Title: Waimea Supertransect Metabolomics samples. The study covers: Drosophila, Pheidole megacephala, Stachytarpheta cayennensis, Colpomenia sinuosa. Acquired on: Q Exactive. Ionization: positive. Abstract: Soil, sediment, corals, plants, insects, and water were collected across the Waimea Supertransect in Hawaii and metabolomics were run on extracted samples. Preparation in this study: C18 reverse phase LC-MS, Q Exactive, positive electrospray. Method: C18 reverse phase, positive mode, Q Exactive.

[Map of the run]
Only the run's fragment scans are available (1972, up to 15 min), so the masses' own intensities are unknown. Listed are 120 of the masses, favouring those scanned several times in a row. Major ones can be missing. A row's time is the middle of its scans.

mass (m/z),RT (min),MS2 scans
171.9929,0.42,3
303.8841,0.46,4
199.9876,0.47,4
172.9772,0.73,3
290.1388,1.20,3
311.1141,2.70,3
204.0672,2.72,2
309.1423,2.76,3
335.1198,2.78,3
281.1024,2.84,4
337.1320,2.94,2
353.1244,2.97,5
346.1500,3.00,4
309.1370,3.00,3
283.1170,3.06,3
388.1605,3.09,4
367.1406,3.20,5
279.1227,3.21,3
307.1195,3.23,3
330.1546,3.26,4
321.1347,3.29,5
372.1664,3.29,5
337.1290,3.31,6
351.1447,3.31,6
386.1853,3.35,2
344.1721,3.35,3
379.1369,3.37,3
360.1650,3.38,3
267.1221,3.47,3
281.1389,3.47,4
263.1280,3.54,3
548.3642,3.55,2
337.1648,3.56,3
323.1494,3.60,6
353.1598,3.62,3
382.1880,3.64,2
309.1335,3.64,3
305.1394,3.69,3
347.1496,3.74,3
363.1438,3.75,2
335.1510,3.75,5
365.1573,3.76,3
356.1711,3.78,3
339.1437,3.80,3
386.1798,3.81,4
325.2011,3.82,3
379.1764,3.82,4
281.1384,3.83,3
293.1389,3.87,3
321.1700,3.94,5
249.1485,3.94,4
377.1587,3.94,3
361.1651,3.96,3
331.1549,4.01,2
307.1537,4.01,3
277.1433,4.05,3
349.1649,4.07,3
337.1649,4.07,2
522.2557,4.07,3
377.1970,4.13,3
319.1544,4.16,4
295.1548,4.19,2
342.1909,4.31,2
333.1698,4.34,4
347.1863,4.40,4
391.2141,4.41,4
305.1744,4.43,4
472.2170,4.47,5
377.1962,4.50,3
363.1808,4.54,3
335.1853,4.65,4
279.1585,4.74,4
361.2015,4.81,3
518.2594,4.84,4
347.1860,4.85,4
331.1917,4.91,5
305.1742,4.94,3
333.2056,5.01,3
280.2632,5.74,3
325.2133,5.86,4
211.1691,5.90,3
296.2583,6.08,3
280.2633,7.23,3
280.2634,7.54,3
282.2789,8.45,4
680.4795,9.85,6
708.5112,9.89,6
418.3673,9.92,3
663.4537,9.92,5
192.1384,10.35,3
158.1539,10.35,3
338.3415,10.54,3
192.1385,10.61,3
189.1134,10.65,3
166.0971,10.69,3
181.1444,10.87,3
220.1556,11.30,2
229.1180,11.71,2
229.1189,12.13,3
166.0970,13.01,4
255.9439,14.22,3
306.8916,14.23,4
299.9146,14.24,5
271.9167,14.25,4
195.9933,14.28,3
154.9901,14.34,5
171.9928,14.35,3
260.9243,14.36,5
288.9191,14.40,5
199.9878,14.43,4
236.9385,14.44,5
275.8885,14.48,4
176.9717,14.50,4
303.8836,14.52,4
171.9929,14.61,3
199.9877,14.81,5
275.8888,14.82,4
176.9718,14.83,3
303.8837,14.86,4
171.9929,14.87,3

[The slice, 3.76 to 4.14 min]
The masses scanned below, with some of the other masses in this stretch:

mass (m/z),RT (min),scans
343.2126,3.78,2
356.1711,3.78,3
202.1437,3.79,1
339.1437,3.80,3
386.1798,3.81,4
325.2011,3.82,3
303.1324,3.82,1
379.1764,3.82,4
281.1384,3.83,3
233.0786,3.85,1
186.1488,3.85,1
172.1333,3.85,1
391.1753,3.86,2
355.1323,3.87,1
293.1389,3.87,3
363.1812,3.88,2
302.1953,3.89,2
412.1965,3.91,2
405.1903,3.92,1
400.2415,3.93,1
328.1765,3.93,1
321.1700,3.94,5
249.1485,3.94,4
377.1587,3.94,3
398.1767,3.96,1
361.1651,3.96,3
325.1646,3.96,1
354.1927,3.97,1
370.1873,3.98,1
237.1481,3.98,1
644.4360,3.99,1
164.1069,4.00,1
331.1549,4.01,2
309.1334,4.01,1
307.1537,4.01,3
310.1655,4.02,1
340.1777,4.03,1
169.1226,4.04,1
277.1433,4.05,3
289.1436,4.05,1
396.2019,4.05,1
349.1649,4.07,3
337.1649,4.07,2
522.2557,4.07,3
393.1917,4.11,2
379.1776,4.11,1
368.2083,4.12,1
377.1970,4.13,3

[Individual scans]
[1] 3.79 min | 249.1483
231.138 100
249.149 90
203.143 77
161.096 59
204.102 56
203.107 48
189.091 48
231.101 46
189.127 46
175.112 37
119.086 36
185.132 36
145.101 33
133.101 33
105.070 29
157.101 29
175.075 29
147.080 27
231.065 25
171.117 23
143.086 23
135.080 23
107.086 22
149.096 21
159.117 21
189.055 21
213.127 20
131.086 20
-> The ion is C15H21O3+. Likely class: Prenol lipids.
Annotated peaks:
m/z 249.149 C15H21O3+ precursor
m/z 231.138 C15H19O2+ loss of H2O
m/z 213.127 C15H17O+ loss of 2 H2O
m/z 203.143 C14H19O+ loss of CH2O2
m/z 203.107 C13H15O2+ loss of C2H6O
m/z 189.127 C13H17O+ loss of C2H4O2
m/z 189.091 C12H13O2+ loss of C3H8O
m/z 185.132 C14H17+ loss of CH2O2 + H2O
m/z 175.112 C12H15O+ loss of C3H6O2
m/z 175.075 C11H11O2+ loss of C4H10O
m/z 171.117 C13H15+ loss of C2H6O3
m/z 161.096 C11H13O+ loss of C4H8O2
m/z 159.117 C12H15+ loss of C3H6O3
m/z 157.101 C12H13+ loss of C3H8O3
m/z 149.096 C10H13O+ loss of C5H8O2
m/z 147.080 C10H11O+ loss of C5H10O2
m/z 145.101 C11H13+ loss of C4H8O3
m/z 143.086 C11H11+ loss of C4H10O3
m/z 135.080 C9H11O+ loss of C6H10O2
m/z 133.101 C10H13+ loss of C5H8O3
m/z 131.086 C10H11+ loss of C5H10O3
m/z 119.086 C9H11+ loss of C6H10O3
m/z 107.086 C8H11+ loss of C7H10O3
m/z 105.070 C8H9+ loss of C7H12O3

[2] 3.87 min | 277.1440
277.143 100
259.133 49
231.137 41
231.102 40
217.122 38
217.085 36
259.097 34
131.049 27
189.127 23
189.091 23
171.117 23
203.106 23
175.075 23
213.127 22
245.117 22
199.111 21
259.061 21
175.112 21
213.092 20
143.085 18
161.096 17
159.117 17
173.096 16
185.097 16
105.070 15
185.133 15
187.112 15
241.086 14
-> The ion is C16H21O4+.
Annotated peaks:
m/z 277.143 C16H21O4+ precursor
m/z 259.133 C16H19O3+ loss of H2O
m/z 245.117 C15H17O3+ loss of CH4O
m/z 231.102 C14H15O3+ loss of C2H6O
m/z 213.127 C15H17O+ loss of CH2O2 + H2O
m/z 213.092 C14H13O2+
m/z 199.111 C14H15O+ loss of C2H6O3
m/z 189.127 C13H17O+ loss of C3H4O3
m/z 189.091 C12H13O2+ loss of C4H8O2
m/z 187.112 C13H15O+ loss of C3H6O3
m/z 185.133 C14H17+ loss of C2H4O4
m/z 185.097 C13H13O+ loss of C3H8O3
m/z 175.112 C12H15O+ loss of C4H6O3
m/z 175.075 C11H11O2+ loss of C5H10O2
m/z 173.096 C12H13O+ loss of C4H8O3
m/z 171.117 C13H15+ loss of C3H6O4
m/z 161.096 C11H13O+ loss of C5H8O3
m/z 159.117 C12H15+ loss of C4H6O4
m/z 143.085 C11H11+ loss of C5H10O4
m/z 131.049 C9H7O+ loss of C7H14O3
m/z 105.070 C8H9+ loss of C8H12O4

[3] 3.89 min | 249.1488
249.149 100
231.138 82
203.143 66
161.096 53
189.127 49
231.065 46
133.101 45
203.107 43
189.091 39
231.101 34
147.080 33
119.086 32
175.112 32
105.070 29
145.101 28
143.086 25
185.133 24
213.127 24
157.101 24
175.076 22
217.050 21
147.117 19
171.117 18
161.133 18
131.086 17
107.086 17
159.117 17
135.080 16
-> The ion is C15H21O3+.
Annotated peaks:
m/z 249.149 C15H21O3+ precursor
m/z 231.138 C15H19O2+ loss of H2O
m/z 213.127 C15H17O+ loss of 2 H2O
m/z 203.143 C14H19O+ loss of CH2O2
m/z 203.107 C13H15O2+ loss of C2H6O
m/z 189.127 C13H17O+ loss of C2H4O2
m/z 189.091 C12H13O2+ loss of C3H8O
m/z 185.133 C14H17+ loss of CH2O2 + H2O
m/z 175.112 C12H15O+ loss of C3H6O2
m/z 175.076 C11H11O2+ loss of C4H10O
m/z 171.117 C13H15+ loss of C2H6O3
m/z 161.133 C12H17+ loss of C3H4O3
m/z 161.096 C11H13O+ loss of C4H8O2
m/z 159.117 C12H15+ loss of C3H6O3
m/z 157.101 C12H13+ loss of C3H8O3
m/z 147.117 C11H15+ loss of C4H6O3
m/z 147.080 C10H11O+ loss of C5H10O2
m/z 145.101 C11H13+ loss of C4H8O3
m/z 143.086 C11H11+ loss of C4H10O3
m/z 135.080 C9H11O+ loss of C6H10O2
m/z 133.101 C10H13+ loss of C5H8O3
m/z 131.086 C10H11+ loss of C5H10O3
m/z 119.086 C9H11+ loss of C6H10O3
m/z 107.086 C8H11+ loss of C7H10O3
m/z 105.070 C8H9+ loss of C7H12O3

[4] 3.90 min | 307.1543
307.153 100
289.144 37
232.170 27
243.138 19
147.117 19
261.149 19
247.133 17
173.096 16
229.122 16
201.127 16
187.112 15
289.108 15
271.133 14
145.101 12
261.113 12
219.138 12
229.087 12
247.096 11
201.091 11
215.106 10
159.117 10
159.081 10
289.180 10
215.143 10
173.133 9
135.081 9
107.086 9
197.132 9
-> The ion is C17H23O5+.
Annotated peaks:
m/z 307.153 C17H23O5+ precursor
m/z 289.144 C17H21O4+ loss of H2O
m/z 271.133 C17H19O3+ loss of 2 H2O
m/z 261.149 C16H21O3+ loss of CH2O2
m/z 261.113 C15H17O4+ loss of C2H6O
m/z 247.133 C15H19O3+ loss of C2H4O2
m/z 247.096 C14H15O4+ loss of C3H8O
m/z 243.138 C16H19O2+ loss of CH2O2 + H2O
m/z 229.122 C15H17O2+ loss of C2H6O3
m/z 229.087 C14H13O3+
m/z 219.138 C14H19O2+ loss of C3H4O3
m/z 215.143 C15H19O+ loss of C2H4O4
m/z 201.127 C14H17O+ loss of C3H6O4
m/z 201.091 C13H13O2+ loss of C4H10O3
m/z 197.132 C15H17+ loss of C2H6O5
m/z 187.112 C13H15O+ loss of C4H8O4
m/z 173.133 C13H17+ loss of C4H6O5
m/z 173.096 C12H13O+ loss of C5H10O4
m/z 159.117 C12H15+ loss of C5H8O5
m/z 159.081 C11H11O+ loss of C6H12O4
m/z 147.117 C11H15+ loss of C6H8O5
m/z 145.101 C11H13+ loss of C6H10O5
m/z 135.081 C9H11O+ loss of C8H12O4
m/z 107.086 C8H11+

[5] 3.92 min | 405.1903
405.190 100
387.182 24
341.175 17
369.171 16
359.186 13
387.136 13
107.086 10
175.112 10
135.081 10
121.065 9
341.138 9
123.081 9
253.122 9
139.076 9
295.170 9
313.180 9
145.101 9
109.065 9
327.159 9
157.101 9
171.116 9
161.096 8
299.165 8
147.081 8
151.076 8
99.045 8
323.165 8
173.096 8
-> Likely formula C22H28O7 ([M+H]+, ion C22H29O7+).
Annotated peaks:
m/z 405.190 C22H29O7+ precursor
m/z 387.182 C22H27O6+ loss of H2O
m/z 369.171 C22H25O5+ loss of 2 H2O
m/z 359.186 C21H27O5+ loss of CH2O2
m/z 341.175 C21H25O4+ loss of CH2O2 + H2O
m/z 341.138 C20H21O5+
m/z 327.159 C20H23O4+ loss of C2H6O3
m/z 323.165 C21H23O3+
m/z 313.180 C20H25O3+ loss of C2H4O4
m/z 299.165 C19H23O3+ loss of C3H6O4
m/z 295.170 C20H23O2+ loss of C2H6O5
m/z 253.122 C17H17O2+ loss of C5H12O5
m/z 175.112 C12H15O+
m/z 173.096 C12H13O+
m/z 171.116 C13H15+
m/z 161.096 C11H13O+
m/z 157.101 C12H13+
m/z 151.076 C9H11O2+
m/z 147.081 C10H11O+
m/z 145.101 C11H13+
m/z 139.076 C8H11O2+
m/z 135.081 C9H11O+
m/z 123.081 C8H11O+
m/z 121.065 C8H9O+
m/z 109.065 C7H9O+
m/z 107.086 C8H11+
m/z 99.045 C5H7O2+

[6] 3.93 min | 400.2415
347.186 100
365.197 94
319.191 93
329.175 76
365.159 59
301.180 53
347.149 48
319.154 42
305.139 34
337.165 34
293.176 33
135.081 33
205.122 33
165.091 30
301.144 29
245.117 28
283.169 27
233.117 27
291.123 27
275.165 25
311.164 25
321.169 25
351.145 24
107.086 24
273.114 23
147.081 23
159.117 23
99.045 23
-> Low-mass fragments fit 159.117 C12H15+, 107.086 C8H11+, 99.045 C5H7O2+. Formula: undetermined. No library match.

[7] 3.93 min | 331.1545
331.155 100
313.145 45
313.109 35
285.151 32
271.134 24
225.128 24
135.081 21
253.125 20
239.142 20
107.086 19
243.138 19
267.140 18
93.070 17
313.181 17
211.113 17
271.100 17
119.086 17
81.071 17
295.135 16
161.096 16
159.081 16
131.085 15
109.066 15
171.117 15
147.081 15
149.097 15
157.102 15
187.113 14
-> The ion is C19H23O5+.
Annotated peaks:
m/z 331.155 C19H23O5+ precursor
m/z 313.145 C19H21O4+ loss of H2O
m/z 295.135 C19H19O3+ loss of 2 H2O
m/z 285.151 C18H21O3+ loss of CH2O2
m/z 271.134 C17H19O3+ loss of C2H4O2
m/z 267.140 C18H19O2+ loss of CH2O2 + H2O
m/z 243.138 C16H19O2+ loss of C3H4O3
m/z 225.128 C16H17O+ loss of C3H6O4
m/z 211.113 C15H15O+ loss of C4H8O4
m/z 187.113 C13H15O+ loss of C6H8O4
m/z 171.117 C13H15+ loss of C6H8O5
m/z 159.081 C11H11O+ loss of C8H12O4
m/z 157.102 C12H13+ loss of C7H10O5
m/z 149.097 C10H13O+ loss of C9H10O4
m/z 147.081 C10H11O+ loss of C9H12O4
m/z 135.081 C9H11O+ loss of C10H12O4
m/z 131.085 C10H11+
m/z 119.086 C9H11+
m/z 109.066 C7H9O+
m/z 107.086 C8H11+
m/z 93.070 C7H9+
m/z 81.071 C6H9+

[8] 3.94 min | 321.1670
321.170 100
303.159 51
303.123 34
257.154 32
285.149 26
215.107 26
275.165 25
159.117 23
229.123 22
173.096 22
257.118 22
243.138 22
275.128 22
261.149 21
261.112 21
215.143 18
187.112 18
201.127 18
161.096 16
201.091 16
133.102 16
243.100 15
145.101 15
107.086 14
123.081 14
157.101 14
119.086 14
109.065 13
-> Likely formula C18H24O5 ([M+H]+, ion C18H25O5+).
Annotated peaks:
m/z 321.170 C18H25O5+ precursor
m/z 303.159 C18H23O4+ loss of H2O
m/z 285.149 C18H21O3+ loss of 2 H2O
m/z 275.165 C17H23O3+ loss of CH2O2
m/z 275.128 C16H19O4+ loss of C2H6O
m/z 261.149 C16H21O3+ loss of C2H4O2
m/z 257.154 C17H21O2+ loss of CH2O2 + H2O
m/z 257.118 C16H17O3+
m/z 243.138 C16H19O2+ loss of C2H6O3
m/z 229.123 C15H17O2+ loss of C3H8O3
m/z 215.107 C14H15O2+ loss of C4H10O3
m/z 201.127 C14H17O+ loss of C4H8O4
m/z 201.091 C13H13O2+ loss of C5H12O3
m/z 187.112 C13H15O+ loss of C5H10O4
m/z 173.096 C12H13O+ loss of C6H12O4
m/z 161.096 C11H13O+ loss of C7H12O4
m/z 159.117 C12H15+ loss of C6H10O5
m/z 157.101 C12H13+ loss of C6H12O5
m/z 145.101 C11H13+ loss of C7H12O5
m/z 133.102 C10H13+ loss of C8H12O5
m/z 123.081 C8H11O+ loss of C10H14O4
m/z 119.086 C9H11+
m/z 109.065 C7H9O+
m/z 107.086 C8H11+

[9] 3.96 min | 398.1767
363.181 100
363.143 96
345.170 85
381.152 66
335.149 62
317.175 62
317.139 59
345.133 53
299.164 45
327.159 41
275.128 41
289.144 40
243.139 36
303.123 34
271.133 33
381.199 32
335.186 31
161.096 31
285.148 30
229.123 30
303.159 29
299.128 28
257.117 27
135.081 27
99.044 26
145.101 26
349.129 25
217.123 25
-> Losses from the precursor: NH3 to 381.152. Low-mass fragments fit 145.101 C11H13+. Formula: undetermined. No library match.

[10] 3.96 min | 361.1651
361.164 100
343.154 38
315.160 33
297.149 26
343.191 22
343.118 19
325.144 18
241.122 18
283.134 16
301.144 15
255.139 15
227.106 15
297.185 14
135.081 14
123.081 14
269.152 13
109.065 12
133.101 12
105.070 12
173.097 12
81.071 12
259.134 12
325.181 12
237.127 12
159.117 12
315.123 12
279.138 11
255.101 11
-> The ion is C20H25O6+.
Annotated peaks:
m/z 361.164 C20H25O6+ precursor
m/z 343.154 C20H23O5+ loss of H2O
m/z 325.144 C20H21O4+ loss of 2 H2O
m/z 315.160 C19H23O4+ loss of CH2O2
m/z 315.123 C18H19O5+ loss of C2H6O
m/z 301.144 C18H21O4+ loss of C2H4O2
m/z 297.149 C19H21O3+ loss of CH2O2 + H2O
m/z 283.134 C18H19O3+ loss of C2H6O3
m/z 279.138 C19H19O2+
m/z 259.134 C16H19O3+ loss of C4H6O3
m/z 255.139 C17H19O2+ loss of C3H6O4
m/z 255.101 C16H15O3+ loss of C4H10O3
m/z 241.122 C16H17O2+ loss of C4H8O4
m/z 237.127 C17H17O+ loss of C3H8O5
m/z 173.097 C12H13O+ loss of C8H12O5
m/z 159.117 C12H15+
m/z 135.081 C9H11O+
m/z 133.101 C10H13+
m/z 123.081 C8H11O+
m/z 109.065 C7H9O+
m/z 105.070 C8H9+
m/z 81.071 C6H9+

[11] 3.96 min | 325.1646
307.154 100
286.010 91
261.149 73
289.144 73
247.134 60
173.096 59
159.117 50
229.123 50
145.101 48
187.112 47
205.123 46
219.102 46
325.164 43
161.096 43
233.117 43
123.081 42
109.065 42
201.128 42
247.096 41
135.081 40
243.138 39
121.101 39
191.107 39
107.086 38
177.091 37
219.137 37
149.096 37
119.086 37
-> Likely formula C17H24O6 ([M+H]+, ion C17H25O6+).
Annotated peaks:
m/z 325.164 C17H25O6+ precursor
m/z 307.154 C17H23O5+ loss of H2O
m/z 289.144 C17H21O4+ loss of 2 H2O
m/z 261.149 C16H21O3+ loss of CH2O2 + H2O
m/z 247.134 C15H19O3+ loss of C2H6O3
m/z 247.096 C14H15O4+
m/z 243.138 C16H19O2+
m/z 233.117 C14H17O3+ loss of C3H8O3
m/z 229.123 C15H17O2+
m/z 219.137 C14H19O2+ loss of C3H6O4
m/z 219.102 C13H15O3+ loss of C4H10O3
m/z 205.123 C13H17O2+ loss of C4H8O4
m/z 201.128 C14H17O+ loss of C3H8O5
m/z 191.107 C12H15O2+ loss of C5H10O4
m/z 187.112 C13H15O+ loss of C4H10O5
m/z 177.091 C11H13O2+ loss of C6H12O4
m/z 173.096 C12H13O+ loss of C5H12O5
m/z 161.096 C11H13O+ loss of C6H12O5
m/z 159.117 C12H15+ loss of C5H10O6
m/z 149.096 C10H13O+ loss of C7H12O5
m/z 145.101 C11H13+ loss of C6H12O6
m/z 135.081 C9H11O+ loss of C8H14O5
m/z 123.081 C8H11O+
m/z 121.101 C9H13+
m/z 119.086 C9H11+
m/z 109.065 C7H9O+
m/z 107.086 C8H11+

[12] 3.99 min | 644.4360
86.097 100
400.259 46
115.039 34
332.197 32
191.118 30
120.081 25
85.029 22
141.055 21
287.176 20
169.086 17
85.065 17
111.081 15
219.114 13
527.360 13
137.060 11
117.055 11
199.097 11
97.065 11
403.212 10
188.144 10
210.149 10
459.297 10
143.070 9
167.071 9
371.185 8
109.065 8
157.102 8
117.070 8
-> Low-mass fragments fit 157.102 C12H13+, 120.081 C8H10N+, 117.070 C9H9+, 117.055 C5H9O3+, 115.039 C5H7O3+, 111.081 C7H11O+, 109.065 C7H9O+, 97.065 C6H9O+, 86.097 C5H12N+, 85.065 C5H9O+, 85.029 C4H5O2+. Often a marker: 120.081 (phenylalanine immonium), 86.097 (leucine or isoleucine immonium); isomers are possible. Formula: undetermined. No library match.

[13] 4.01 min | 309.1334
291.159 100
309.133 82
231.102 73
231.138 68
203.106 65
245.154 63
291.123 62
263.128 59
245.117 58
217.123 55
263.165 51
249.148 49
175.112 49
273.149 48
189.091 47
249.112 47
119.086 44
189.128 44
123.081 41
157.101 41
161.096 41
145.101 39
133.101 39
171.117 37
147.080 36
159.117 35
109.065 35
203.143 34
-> The ion is C16H21O6+.
Annotated peaks:
m/z 309.133 C16H21O6+ precursor
m/z 291.123 C16H19O5+ loss of H2O
m/z 263.128 C15H19O4+ loss of CH2O2
m/z 249.112 C14H17O4+ loss of C2H4O2
m/z 245.117 C15H17O3+ loss of CH2O2 + H2O
m/z 231.138 C15H19O2+ loss of CH2O4
m/z 231.102 C14H15O3+ loss of C2H6O3
m/z 217.123 C14H17O2+ loss of C2H4O4
m/z 203.143 C14H19O+ loss of C2H2O5
m/z 203.106 C13H15O2+ loss of C3H6O4
m/z 189.128 C13H17O+ loss of C3H4O5
m/z 189.091 C12H13O2+ loss of C4H8O4
m/z 175.112 C12H15O+ loss of C4H6O5
m/z 171.117 C13H15+ loss of C3H6O6
m/z 161.096 C11H13O+ loss of C5H8O5
m/z 159.117 C12H15+ loss of C4H6O6
m/z 157.101 C12H13+ loss of C4H8O6
m/z 147.080 C10H11O+ loss of C6H10O5
m/z 145.101 C11H13+ loss of C5H8O6
m/z 133.101 C10H13+ loss of C6H8O6
m/z 123.081 C8H11O+ loss of C8H10O5
m/z 119.086 C9H11+ loss of C7H10O6
m/z 109.065 C7H9O+

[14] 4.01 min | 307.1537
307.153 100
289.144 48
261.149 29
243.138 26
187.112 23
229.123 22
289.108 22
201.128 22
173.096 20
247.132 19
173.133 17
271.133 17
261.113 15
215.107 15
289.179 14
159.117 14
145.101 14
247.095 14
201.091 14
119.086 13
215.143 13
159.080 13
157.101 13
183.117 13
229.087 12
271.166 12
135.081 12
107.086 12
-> Elutes with scan 11, and the two masses fit one molecule, C17H24O6, as [M+H]+ there and [M+H-H2O]+ here. That would make the ion C17H23O5+.
Annotated peaks:
m/z 307.153 C17H23O5+ precursor
m/z 289.144 C17H21O4+ loss of H2O
m/z 271.133 C17H19O3+ loss of 2 H2O
m/z 261.149 C16H21O3+ loss of CH2O2
m/z 261.113 C15H17O4+ loss of C2H6O
m/z 243.138 C16H19O2+ loss of CH2O2 + H2O
m/z 229.123 C15H17O2+ loss of C2H6O3
m/z 229.087 C14H13O3+
m/z 215.143 C15H19O+ loss of C2H4O4
m/z 215.107 C14H15O2+ loss of C3H8O3
m/z 201.128 C14H17O+ loss of C3H6O4
m/z 201.091 C13H13O2+ loss of C4H10O3
m/z 187.112 C13H15O+ loss of C4H8O4
m/z 183.117 C14H15+ loss of C3H8O5
m/z 173.133 C13H17+ loss of C4H6O5
m/z 173.096 C12H13O+ loss of C5H10O4
m/z 159.117 C12H15+ loss of C5H8O5
m/z 159.080 C11H11O+ loss of C6H12O4
m/z 157.101 C12H13+ loss of C5H10O5
m/z 145.101 C11H13+ loss of C6H10O5
m/z 135.081 C9H11O+ loss of C8H12O4
m/z 119.086 C9H11+ loss of C8H12O5
m/z 107.086 C8H11+

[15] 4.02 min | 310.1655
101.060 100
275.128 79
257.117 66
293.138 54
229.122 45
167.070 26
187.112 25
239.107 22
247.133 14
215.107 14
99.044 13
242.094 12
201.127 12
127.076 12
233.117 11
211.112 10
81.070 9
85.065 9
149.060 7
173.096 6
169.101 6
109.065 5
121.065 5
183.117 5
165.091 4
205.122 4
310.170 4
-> Likely formula C16H20O5 ([M+NH4]+, ion C16H24NO5+).
Annotated peaks:
m/z 293.138 C16H21O5+ loss of NH3
m/z 275.128 C16H19O4+ loss of H2O + NH3
m/z 257.117 C16H17O3+ loss of 2 H2O + NH3
m/z 247.133 C15H19O3+ loss of CH5NO2
m/z 242.094 C15H14O3+•
m/z 239.107 C16H15O2+
m/z 233.117 C14H17O3+ loss of C2H7NO2
m/z 229.122 C15H17O2+
m/z 215.107 C14H15O2+
m/z 211.112 C15H15O+
m/z 201.127 C14H17O+ loss of C2H7NO4
m/z 187.112 C13H15O+ loss of C3H9NO4
m/z 183.117 C14H15+
m/z 173.096 C12H13O+ loss of C4H11NO4
m/z 169.101 C13H13+
m/z 167.070 C9H11O3+ loss of C7H13NO2
m/z 165.091 C10H13O2+ loss of C6H11NO3
m/z 149.060 C9H9O2+ loss of C7H15NO3
m/z 127.076 C7H11O2+ loss of C9H13NO3
m/z 121.065 C8H9O+ loss of C8H15NO4
m/z 109.065 C7H9O+
m/z 101.060 C5H9O2+
m/z 99.044 C5H7O2+
m/z 85.065 C5H9O+
m/z 81.070 C6H9+

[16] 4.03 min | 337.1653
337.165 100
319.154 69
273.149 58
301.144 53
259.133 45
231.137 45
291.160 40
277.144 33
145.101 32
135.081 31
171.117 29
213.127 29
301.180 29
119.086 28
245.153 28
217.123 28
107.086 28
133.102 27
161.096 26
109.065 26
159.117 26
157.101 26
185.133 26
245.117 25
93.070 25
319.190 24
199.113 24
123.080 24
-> The ion is C18H25O6+.
Annotated peaks:
m/z 337.165 C18H25O6+ precursor
m/z 319.154 C18H23O5+ loss of H2O
m/z 301.144 C18H21O4+ loss of 2 H2O
m/z 291.160 C17H23O4+ loss of CH2O2
m/z 277.144 C16H21O4+ loss of C2H4O2
m/z 273.149 C17H21O3+ loss of CH2O2 + H2O
m/z 259.133 C16H19O3+ loss of C2H6O3
m/z 245.153 C16H21O2+ loss of C2H4O4
m/z 245.117 C15H17O3+ loss of C3H8O3
m/z 217.123 C14H17O2+ loss of C4H8O4
m/z 213.127 C15H17O+ loss of C3H8O5
m/z 199.113 C14H15O+ loss of C4H10O5
m/z 185.133 C14H17+ loss of C4H8O6
m/z 171.117 C13H15+ loss of C5H10O6
m/z 161.096 C11H13O+ loss of C7H12O5
m/z 159.117 C12H15+ loss of C6H10O6
m/z 157.101 C12H13+ loss of C6H12O6
m/z 145.101 C11H13+ loss of C7H12O6
m/z 135.081 C9H11O+
m/z 133.102 C10H13+
m/z 123.080 C8H11O+
m/z 119.086 C9H11+
m/z 109.065 C7H9O+
m/z 107.086 C8H11+
m/z 93.070 C7H9+

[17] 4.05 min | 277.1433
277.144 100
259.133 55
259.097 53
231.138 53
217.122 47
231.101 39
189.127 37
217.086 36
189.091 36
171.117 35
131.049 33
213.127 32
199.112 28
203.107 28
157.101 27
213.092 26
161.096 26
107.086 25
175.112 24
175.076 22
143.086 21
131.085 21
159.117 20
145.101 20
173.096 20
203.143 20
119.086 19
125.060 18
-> The ion is C16H21O4+.
Annotated peaks:
m/z 277.144 C16H21O4+ precursor
m/z 259.133 C16H19O3+ loss of H2O
m/z 231.138 C15H19O2+ loss of CH2O2
m/z 231.101 C14H15O3+ loss of C2H6O
m/z 217.122 C14H17O2+ loss of C2H4O2
m/z 217.086 C13H13O3+ loss of C3H8O
m/z 213.127 C15H17O+ loss of CH2O2 + H2O
m/z 213.092 C14H13O2+
m/z 203.143 C14H19O+ loss of C2H2O3
m/z 203.107 C13H15O2+ loss of C3H6O2
m/z 199.112 C14H15O+ loss of C2H6O3
m/z 189.127 C13H17O+ loss of C3H4O3
m/z 189.091 C12H13O2+ loss of C4H8O2
m/z 175.112 C12H15O+ loss of C4H6O3
m/z 175.076 C11H11O2+ loss of C5H10O2
m/z 173.096 C12H13O+ loss of C4H8O3
m/z 171.117 C13H15+ loss of C3H6O4
m/z 161.096 C11H13O+ loss of C5H8O3
m/z 159.117 C12H15+ loss of C4H6O4
m/z 157.101 C12H13+ loss of C4H8O4
m/z 145.101 C11H13+ loss of C5H8O4
m/z 143.086 C11H11+ loss of C5H10O4
m/z 131.085 C10H11+ loss of C6H10O4
m/z 131.049 C9H7O+ loss of C7H14O3
m/z 125.060 C7H9O2+ loss of C9H12O2
m/z 119.086 C9H11+ loss of C7H10O4
m/z 107.086 C8H11+ loss of C8H10O4

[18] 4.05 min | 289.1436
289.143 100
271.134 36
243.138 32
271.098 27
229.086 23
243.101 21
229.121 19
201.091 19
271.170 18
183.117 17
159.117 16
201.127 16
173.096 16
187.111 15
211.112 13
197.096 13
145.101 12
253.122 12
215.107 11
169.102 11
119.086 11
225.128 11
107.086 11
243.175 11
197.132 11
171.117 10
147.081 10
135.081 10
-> The ion is C17H21O4+.
Annotated peaks:
m/z 289.143 C17H21O4+ precursor
m/z 271.134 C17H19O3+ loss of H2O
m/z 253.122 C17H17O2+ loss of 2 H2O
m/z 243.138 C16H19O2+ loss of CH2O2
m/z 243.101 C15H15O3+ loss of C2H6O
m/z 229.086 C14H13O3+ loss of C3H8O
m/z 225.128 C16H17O+ loss of CH2O2 + H2O
m/z 215.107 C14H15O2+ loss of C3H6O2
m/z 211.112 C15H15O+ loss of C2H6O3
m/z 201.127 C14H17O+ loss of C3H4O3
m/z 201.091 C13H13O2+ loss of C4H8O2
m/z 197.132 C15H17+ loss of C2H4O4
m/z 197.096 C14H13O+ loss of C3H8O3
m/z 183.117 C14H15+ loss of C3H6O4
m/z 173.096 C12H13O+ loss of C5H8O3
m/z 171.117 C13H15+ loss of C4H6O4
m/z 169.102 C13H13+ loss of C4H8O4
m/z 159.117 C12H15+ loss of C5H6O4
m/z 147.081 C10H11O+ loss of C7H10O3
m/z 145.101 C11H13+ loss of C6H8O4
m/z 135.081 C9H11O+ loss of C8H10O3
m/z 119.086 C9H11+ loss of C8H10O4
m/z 107.086 C8H11+ loss of C9H10O4

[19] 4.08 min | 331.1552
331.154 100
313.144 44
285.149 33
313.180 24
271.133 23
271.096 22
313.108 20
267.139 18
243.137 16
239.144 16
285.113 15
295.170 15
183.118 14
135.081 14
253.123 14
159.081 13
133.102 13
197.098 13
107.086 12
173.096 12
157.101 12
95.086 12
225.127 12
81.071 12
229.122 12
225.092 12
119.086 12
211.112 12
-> The ion is C19H23O5+.
Annotated peaks:
m/z 331.154 C19H23O5+ precursor
m/z 313.144 C19H21O4+ loss of H2O
m/z 285.149 C18H21O3+ loss of CH2O2
m/z 285.113 C17H17O4+ loss of C2H6O
m/z 271.133 C17H19O3+ loss of C2H4O2
m/z 271.096 C16H15O4+ loss of C3H8O
m/z 267.139 C18H19O2+ loss of CH2O2 + H2O
m/z 253.123 C17H17O2+ loss of C2H6O3
m/z 239.144 C17H19O+ loss of C2H4O4
m/z 229.122 C15H17O2+ loss of C4H6O3
m/z 225.127 C16H17O+ loss of C3H6O4
m/z 225.092 C15H13O2+ loss of C4H10O3
m/z 211.112 C15H15O+ loss of C4H8O4
m/z 197.098 C14H13O+ loss of C5H10O4
m/z 183.118 C14H15+ loss of C5H8O5
m/z 173.096 C12H13O+ loss of C7H10O4
m/z 159.081 C11H11O+ loss of C8H12O4
m/z 157.101 C12H13+ loss of C7H10O5
m/z 135.081 C9H11O+ loss of C10H12O4
m/z 133.102 C10H13+ loss of C9H10O5
m/z 119.086 C9H11+
m/z 107.086 C8H11+
m/z 95.086 C7H11+
m/z 81.071 C6H9+

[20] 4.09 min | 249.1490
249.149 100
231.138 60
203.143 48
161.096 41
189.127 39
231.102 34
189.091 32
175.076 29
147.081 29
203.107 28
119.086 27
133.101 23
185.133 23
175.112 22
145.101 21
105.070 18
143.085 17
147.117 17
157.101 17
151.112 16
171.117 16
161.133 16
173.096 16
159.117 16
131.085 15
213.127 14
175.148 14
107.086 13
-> The ion is C15H21O3+. Likely class: Prenol lipids.
Annotated peaks:
m/z 249.149 C15H21O3+ precursor
m/z 231.138 C15H19O2+ loss of H2O
m/z 213.127 C15H17O+ loss of 2 H2O
m/z 203.143 C14H19O+ loss of CH2O2
m/z 203.107 C13H15O2+ loss of C2H6O
m/z 189.127 C13H17O+ loss of C2H4O2
m/z 189.091 C12H13O2+ loss of C3H8O
m/z 185.133 C14H17+ loss of CH2O2 + H2O
m/z 175.148 C13H19+ loss of C2H2O3
m/z 175.112 C12H15O+ loss of C3H6O2
m/z 175.076 C11H11O2+ loss of C4H10O
m/z 173.096 C12H13O+ loss of C3H8O2
m/z 171.117 C13H15+ loss of C2H6O3
m/z 161.133 C12H17+ loss of C3H4O3
m/z 161.096 C11H13O+ loss of C4H8O2
m/z 159.117 C12H15+ loss of C3H6O3
m/z 157.101 C12H13+ loss of C3H8O3
m/z 151.112 C10H15O+ loss of C5H6O2
m/z 147.117 C11H15+ loss of C4H6O3
m/z 147.081 C10H11O+ loss of C5H10O2
m/z 145.101 C11H13+ loss of C4H8O3
m/z 143.085 C11H11+ loss of C4H10O3
m/z 133.101 C10H13+ loss of C5H8O3
m/z 131.085 C10H11+ loss of C5H10O3
m/z 119.086 C9H11+ loss of C6H10O3
m/z 107.086 C8H11+ loss of C7H10O3
m/z 105.070 C8H9+ loss of C7H12O3

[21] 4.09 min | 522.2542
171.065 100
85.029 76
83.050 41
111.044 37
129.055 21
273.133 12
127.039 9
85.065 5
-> Likely formula C23H36O12 ([M+NH4]+, ion C23H40NO12+).
Annotated peaks:
m/z 273.133 C13H21O6+
m/z 171.065 C8H11O4+
m/z 129.055 C6H9O3+
m/z 127.039 C6H7O3+
m/z 111.044 C6H7O2+
m/z 85.065 C5H9O+
m/z 85.029 C4H5O2+
m/z 83.050 C5H7O+

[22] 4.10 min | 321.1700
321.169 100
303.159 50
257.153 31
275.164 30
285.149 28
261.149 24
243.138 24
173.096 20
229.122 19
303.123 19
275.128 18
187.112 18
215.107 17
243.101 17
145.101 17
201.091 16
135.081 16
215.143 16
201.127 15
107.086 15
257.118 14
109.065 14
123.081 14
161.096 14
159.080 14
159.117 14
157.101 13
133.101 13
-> The ion is C18H25O5+.
Annotated peaks:
m/z 321.169 C18H25O5+ precursor
m/z 303.159 C18H23O4+ loss of H2O
m/z 285.149 C18H21O3+ loss of 2 H2O
m/z 275.164 C17H23O3+ loss of CH2O2
m/z 275.128 C16H19O4+ loss of C2H6O
m/z 261.149 C16H21O3+ loss of C2H4O2
m/z 257.153 C17H21O2+ loss of CH2O2 + H2O
m/z 257.118 C16H17O3+
m/z 243.138 C16H19O2+ loss of C2H6O3
m/z 229.122 C15H17O2+ loss of C3H8O3
m/z 215.143 C15H19O+ loss of C3H6O4
m/z 215.107 C14H15O2+ loss of C4H10O3
m/z 201.127 C14H17O+ loss of C4H8O4
m/z 201.091 C13H13O2+ loss of C5H12O3
m/z 187.112 C13H15O+ loss of C5H10O4
m/z 173.096 C12H13O+ loss of C6H12O4
m/z 161.096 C11H13O+ loss of C7H12O4
m/z 159.117 C12H15+ loss of C6H10O5
m/z 159.080 C11H11O+ loss of C7H14O4
m/z 157.101 C12H13+ loss of C6H12O5
m/z 145.101 C11H13+ loss of C7H12O5
m/z 135.081 C9H11O+ loss of C9H14O4
m/z 133.101 C10H13+ loss of C8H12O5
m/z 123.081 C8H11O+ loss of C10H14O4
m/z 109.065 C7H9O+
m/z 107.086 C8H11+

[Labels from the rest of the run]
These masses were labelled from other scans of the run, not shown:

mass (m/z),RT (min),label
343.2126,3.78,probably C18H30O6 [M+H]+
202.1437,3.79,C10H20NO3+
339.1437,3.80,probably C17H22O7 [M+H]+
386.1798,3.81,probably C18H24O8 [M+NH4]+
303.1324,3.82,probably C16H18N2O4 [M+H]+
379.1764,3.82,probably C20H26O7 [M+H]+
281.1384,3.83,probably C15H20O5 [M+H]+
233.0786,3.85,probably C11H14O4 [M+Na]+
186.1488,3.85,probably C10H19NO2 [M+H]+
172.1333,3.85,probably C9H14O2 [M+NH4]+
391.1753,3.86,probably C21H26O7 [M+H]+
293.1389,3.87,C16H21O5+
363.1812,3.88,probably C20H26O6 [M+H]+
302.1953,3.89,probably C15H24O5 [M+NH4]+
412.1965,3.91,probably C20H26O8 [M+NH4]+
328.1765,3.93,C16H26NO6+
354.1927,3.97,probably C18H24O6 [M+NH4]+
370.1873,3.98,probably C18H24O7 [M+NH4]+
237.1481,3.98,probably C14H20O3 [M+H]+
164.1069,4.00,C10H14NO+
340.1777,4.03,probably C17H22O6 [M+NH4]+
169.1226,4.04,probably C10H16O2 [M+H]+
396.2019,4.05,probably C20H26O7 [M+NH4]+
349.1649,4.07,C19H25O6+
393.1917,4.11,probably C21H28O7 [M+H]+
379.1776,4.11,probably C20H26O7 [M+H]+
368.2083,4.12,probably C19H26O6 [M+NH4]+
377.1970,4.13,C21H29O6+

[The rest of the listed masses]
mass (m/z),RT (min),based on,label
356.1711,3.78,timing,probably [M+NH4]+ of the molecule that gives 339.1437 (C17H22O7)
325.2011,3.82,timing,probably [M+H-H2O]+ of the molecule that gives 343.2126 (C18H30O6)
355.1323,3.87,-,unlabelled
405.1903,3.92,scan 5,probably C22H28O7 [M+H]+
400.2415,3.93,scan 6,unlabelled
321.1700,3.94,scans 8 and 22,probably C18H24O5 [M+H]+
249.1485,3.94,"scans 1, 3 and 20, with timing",probably [M+H-2H2O]+ of the molecule that gives 302.1953 (C15H24O5)
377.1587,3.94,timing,probably [M+H-H2O]+ of the molecule that gives 412.1965 (C20H26O8)
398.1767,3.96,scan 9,unlabelled
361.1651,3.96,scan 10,C20H25O6+
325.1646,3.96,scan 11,probably C17H24O6 [M+H]+
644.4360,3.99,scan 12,unlabelled
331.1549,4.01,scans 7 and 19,C19H23O5+
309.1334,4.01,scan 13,C16H21O6+
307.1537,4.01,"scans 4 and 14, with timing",probably [M+H-H2O]+ of the molecule that gives 325.1646 (C17H24O6)
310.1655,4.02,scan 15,probably C16H20O5 [M+NH4]+
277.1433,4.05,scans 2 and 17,C16H21O4+
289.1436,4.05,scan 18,C17H21O4+
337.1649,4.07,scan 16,C18H25O6+
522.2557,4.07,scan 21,probably C23H36O12 [M+NH4]+

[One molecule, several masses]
- At 3.78 min, 2 masses probably come from one molecule, C18H30O6: 343.2126 [M+H]+ and 325.2011 [M+H-H2O]+.
- At 3.80 min, 2 masses probably come from one molecule, C17H22O7: 339.1437 [M+H]+ and 356.1711 [M+NH4]+.
- At 3.89 min, 2 masses probably come from one molecule, C15H24O5: 302.1953 [M+NH4]+ and 249.1485 [M+H-2H2O]+.
- At 3.91 min, 2 masses probably come from one molecule, C20H26O8: 412.1965 [M+NH4]+ and 377.1587 [M+H-H2O]+.
- At 3.96 min, 2 masses probably come from one molecule, C17H24O6: 325.1646 [M+H]+ and 307.1537 [M+H-H2O]+.